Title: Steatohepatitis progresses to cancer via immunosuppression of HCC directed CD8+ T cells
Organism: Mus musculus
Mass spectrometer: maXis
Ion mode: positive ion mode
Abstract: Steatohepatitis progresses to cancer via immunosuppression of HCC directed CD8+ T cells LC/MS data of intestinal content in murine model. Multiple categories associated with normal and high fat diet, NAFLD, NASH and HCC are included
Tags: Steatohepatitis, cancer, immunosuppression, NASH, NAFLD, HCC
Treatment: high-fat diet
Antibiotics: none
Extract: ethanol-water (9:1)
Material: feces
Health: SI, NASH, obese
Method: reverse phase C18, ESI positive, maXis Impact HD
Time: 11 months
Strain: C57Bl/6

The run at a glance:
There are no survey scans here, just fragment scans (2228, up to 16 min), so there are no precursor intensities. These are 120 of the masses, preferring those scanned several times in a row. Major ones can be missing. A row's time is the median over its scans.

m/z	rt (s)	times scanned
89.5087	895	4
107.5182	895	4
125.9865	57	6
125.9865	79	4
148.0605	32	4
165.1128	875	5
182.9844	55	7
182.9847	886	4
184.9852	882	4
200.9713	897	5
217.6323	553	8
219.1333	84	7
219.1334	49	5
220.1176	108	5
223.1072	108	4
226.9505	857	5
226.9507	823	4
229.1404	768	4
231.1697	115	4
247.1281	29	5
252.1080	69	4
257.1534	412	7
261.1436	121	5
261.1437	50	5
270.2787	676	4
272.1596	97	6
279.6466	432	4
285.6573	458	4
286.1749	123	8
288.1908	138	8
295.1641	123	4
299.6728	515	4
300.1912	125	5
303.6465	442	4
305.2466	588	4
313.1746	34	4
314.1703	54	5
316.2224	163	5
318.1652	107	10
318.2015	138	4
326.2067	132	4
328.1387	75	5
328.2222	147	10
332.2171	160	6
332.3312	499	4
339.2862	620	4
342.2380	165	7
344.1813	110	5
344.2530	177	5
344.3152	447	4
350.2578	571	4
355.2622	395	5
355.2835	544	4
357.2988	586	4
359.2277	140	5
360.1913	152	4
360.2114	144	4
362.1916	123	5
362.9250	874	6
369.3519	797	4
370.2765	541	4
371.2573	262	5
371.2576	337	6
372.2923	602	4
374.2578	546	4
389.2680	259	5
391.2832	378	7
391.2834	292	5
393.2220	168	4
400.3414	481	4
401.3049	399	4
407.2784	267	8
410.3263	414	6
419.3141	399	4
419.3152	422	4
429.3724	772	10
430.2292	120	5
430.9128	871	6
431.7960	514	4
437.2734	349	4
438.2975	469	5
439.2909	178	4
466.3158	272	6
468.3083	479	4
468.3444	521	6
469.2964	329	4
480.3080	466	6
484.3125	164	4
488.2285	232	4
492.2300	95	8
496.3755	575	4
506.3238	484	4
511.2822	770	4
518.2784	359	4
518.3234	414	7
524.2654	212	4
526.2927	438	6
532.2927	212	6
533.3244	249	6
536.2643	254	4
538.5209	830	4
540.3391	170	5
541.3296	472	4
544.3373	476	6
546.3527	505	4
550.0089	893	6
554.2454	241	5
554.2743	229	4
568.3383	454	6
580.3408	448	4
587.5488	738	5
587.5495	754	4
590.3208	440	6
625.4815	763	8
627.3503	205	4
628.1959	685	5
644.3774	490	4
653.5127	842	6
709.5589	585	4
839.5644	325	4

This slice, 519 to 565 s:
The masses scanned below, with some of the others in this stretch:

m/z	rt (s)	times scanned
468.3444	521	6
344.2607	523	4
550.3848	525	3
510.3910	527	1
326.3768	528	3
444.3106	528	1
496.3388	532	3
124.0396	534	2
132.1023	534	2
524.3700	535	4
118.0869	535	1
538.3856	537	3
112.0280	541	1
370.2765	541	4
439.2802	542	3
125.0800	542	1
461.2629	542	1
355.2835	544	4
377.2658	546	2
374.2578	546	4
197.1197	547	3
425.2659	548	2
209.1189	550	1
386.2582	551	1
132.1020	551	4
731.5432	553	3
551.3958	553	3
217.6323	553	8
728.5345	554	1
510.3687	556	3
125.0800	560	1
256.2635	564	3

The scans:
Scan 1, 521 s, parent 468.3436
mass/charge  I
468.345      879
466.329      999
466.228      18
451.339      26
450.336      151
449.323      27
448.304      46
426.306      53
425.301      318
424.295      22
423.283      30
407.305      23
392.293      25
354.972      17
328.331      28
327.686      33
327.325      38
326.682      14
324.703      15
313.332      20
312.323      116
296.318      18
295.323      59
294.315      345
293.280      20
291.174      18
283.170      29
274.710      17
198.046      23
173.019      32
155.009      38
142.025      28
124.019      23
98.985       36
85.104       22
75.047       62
The ion is C23H51NO6P+. This scan alone may not settle the call.

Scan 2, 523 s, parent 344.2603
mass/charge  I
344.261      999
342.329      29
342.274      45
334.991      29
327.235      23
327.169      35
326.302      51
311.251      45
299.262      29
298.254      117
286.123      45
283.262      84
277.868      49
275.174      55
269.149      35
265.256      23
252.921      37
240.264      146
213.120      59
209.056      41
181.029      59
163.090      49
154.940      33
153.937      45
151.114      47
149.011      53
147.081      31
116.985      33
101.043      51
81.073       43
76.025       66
Tentative composition C19H38NO2S+. This scan alone may not settle the call.

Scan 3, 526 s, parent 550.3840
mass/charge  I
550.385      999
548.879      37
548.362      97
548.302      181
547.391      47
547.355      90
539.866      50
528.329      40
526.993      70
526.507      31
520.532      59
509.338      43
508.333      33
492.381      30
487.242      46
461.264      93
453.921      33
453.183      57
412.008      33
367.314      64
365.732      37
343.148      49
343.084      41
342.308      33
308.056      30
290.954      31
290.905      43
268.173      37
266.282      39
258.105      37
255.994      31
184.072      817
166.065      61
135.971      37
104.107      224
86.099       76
Fragments are those of a lysophosphatidylcholine. Mass fits LPC 20:1, C28H56NO7P, as [M+H]+.
Annotated peaks: 550.385 C28H57NO7P+ precursor; 166.065 C12H8N+; 104.107 C5H14NO+

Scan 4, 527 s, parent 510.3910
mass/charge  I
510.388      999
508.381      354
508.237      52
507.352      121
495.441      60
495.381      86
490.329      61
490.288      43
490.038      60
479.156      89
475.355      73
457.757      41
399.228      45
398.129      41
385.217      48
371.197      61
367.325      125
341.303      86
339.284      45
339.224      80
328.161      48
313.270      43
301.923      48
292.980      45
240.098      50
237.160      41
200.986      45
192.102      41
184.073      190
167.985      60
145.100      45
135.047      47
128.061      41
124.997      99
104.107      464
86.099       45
Mass differences fit H2O + NH3 to 475.355. Small ions: 104.107 C5H14NO+. Commonly read as 104.107 (choline), though other structures fit.

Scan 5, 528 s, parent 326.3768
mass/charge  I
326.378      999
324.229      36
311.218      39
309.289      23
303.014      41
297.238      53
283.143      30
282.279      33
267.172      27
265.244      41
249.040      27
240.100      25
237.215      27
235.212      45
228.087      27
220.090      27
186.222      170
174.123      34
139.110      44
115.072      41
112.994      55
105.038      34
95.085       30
[M]+ of C22H48N; a weak lead is Didecyl-dimethylammonium, CCCCCCCCCC[N+](C)(C)CCCCCCCCCC or something close to it.

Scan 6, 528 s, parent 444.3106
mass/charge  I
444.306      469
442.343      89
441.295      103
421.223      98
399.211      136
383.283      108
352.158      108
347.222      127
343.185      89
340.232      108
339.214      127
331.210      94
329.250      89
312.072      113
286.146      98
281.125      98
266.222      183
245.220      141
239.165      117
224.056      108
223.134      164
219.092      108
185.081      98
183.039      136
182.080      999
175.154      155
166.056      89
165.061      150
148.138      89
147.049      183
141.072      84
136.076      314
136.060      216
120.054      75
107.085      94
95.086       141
Tentative composition C27H42NO4+.

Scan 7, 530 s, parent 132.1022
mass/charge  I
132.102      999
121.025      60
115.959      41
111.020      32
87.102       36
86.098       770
Tentative composition C6H14NO2+. This scan alone may not settle the call.

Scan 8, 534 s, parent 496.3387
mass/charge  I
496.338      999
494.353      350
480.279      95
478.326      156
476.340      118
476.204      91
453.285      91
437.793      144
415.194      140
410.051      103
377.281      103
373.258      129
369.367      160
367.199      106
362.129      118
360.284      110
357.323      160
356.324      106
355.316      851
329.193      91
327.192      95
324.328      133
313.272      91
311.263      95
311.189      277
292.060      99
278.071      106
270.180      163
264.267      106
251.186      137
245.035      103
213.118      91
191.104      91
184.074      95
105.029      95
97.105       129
Tentative composition C24H51NO7P+.

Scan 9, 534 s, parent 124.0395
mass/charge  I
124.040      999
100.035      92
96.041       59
The ion is C6H6NO2+. This scan alone may not settle the call.

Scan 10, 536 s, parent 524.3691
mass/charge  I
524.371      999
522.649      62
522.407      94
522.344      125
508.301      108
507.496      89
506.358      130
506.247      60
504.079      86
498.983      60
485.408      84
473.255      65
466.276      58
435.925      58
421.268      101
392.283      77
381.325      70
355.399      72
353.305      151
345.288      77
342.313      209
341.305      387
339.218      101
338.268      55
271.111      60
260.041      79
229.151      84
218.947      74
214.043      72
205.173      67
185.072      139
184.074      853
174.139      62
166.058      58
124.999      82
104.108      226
lysophosphatidylcholine; LPC 18:0; C26H54NO7P; [M+H]+.
Annotated peaks: 524.371 C26H55NO7P+ precursor; 353.305 C22H41O3+; 341.305 C21H41O3+ (loss of C5H14NO4P); 184.074 C5H15NO4P+; 104.108 C5H14NO+

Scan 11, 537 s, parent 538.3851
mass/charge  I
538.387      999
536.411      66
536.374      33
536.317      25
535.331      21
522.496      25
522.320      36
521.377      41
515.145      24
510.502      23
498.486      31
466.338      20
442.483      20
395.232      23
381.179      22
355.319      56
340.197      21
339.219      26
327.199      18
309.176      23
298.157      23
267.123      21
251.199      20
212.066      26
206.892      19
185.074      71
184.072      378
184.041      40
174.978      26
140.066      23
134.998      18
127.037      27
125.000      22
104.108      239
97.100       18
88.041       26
Lipid: LPC 19:0 (C27H56NO7P, [M+H]+).
Annotated peaks: 538.387 C27H57NO7P+ precursor; 125.000 C2H6O4P+; 104.108 C5H14NO+; 97.100 C7H13+

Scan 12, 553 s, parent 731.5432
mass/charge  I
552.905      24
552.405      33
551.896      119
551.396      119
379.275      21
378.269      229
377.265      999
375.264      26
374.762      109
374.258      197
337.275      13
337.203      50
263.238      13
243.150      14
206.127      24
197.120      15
The ion is C42H76NaO8+.

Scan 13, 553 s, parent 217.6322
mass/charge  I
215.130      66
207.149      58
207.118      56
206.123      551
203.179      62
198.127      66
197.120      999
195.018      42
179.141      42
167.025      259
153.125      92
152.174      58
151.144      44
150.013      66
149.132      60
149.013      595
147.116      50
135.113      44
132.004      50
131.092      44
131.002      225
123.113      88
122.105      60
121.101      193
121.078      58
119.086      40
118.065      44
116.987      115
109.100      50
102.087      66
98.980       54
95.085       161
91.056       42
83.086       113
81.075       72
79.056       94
Unknown.

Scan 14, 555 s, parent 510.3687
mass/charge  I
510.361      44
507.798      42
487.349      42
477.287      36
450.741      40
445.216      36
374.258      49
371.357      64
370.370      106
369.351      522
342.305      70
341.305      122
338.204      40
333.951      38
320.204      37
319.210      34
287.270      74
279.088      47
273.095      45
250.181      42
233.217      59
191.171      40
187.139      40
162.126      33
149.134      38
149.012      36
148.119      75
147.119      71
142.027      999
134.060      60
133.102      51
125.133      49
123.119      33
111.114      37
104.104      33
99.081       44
[M+H]+ of C29H52NO4P; a weak lead is CC(C)CCCC(C)C1CCC2C3CC=C4CC(OP(=O)(O)OCCN)CCC4(C)C3CCC12C or something close to it. This scan alone may not settle the call. (p = 0.68).
Annotated peaks: 369.351 C27H45+ (loss of C2H8NO4P); 142.027 C2H9NO4P+; 134.060 C8H8NO+; 133.102 C10H13+; 125.133 C9H17+; 99.081 C6H11O+
Possible structures for C29H52NO4P [M+H]+ (probability): 0.28 CC(C)CCCC(C)C1CCC2C3CC=C4CC(OP(=O)(O)OCCN)CCC4(C)C3CCC12C; 0.72 something else

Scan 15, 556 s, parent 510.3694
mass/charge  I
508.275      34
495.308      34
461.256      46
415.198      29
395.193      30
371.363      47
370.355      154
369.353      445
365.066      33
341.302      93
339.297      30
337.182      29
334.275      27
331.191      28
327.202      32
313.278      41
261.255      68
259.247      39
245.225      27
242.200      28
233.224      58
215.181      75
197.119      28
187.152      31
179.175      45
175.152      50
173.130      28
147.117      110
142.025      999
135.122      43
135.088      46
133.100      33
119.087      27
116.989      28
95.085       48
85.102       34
The ion is C29H53NO4P+. This scan alone may not settle the call.

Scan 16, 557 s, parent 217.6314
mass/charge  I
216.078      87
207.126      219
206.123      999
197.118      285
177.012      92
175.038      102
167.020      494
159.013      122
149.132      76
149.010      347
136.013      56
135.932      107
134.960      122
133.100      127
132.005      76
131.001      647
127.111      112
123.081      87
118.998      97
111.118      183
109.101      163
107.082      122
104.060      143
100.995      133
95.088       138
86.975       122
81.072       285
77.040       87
No annotation.

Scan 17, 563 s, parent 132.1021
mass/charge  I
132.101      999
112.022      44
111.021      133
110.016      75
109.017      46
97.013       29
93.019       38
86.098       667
The ion is C6H14NO2+. This scan alone may not settle the call.

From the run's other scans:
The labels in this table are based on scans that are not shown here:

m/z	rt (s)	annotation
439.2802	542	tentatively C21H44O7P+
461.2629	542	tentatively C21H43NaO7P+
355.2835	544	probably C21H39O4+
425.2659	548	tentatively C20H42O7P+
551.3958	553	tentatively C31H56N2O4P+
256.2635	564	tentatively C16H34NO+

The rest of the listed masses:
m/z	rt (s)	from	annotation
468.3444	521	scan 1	probably C23H51NO6P+
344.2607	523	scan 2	tentatively C19H38NO2S+
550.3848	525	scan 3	LPC 20:1, C28H56NO7P [M+H]+
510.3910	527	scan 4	unassigned
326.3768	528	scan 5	tentatively Didecyl-dimethylammonium or an isomer, C22H48N [M]+, usually a lab contaminant
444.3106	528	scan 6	tentatively C27H42NO4+
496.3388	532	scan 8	tentatively C24H51NO7P+
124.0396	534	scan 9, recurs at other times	probably C6H6NO2+ (perhaps background, or a peak's tail)
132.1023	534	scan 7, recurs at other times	tentatively C6H14NO2+ (perhaps background, or a peak's tail)
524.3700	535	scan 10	LPC 18:0, C26H54NO7P [M+H]+
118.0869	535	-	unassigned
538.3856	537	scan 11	LPC 19:0, C27H56NO7P [M+H]+
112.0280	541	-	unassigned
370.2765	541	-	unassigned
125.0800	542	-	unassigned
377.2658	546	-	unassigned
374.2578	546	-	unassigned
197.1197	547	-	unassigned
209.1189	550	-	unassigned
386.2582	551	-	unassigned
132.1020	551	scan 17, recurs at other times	probably C6H14NO2+ (perhaps background, or a peak's tail)
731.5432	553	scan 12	probably C42H76NaO8+
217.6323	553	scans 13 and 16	unassigned
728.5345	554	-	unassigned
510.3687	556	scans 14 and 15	tentatively CC(C)CCCC(C)C1CCC2C3CC=C4CC(OP(=O)(O)OCCN)CCC4(C)C3CCC12C or an isomer, C29H52NO4P [M+H]+
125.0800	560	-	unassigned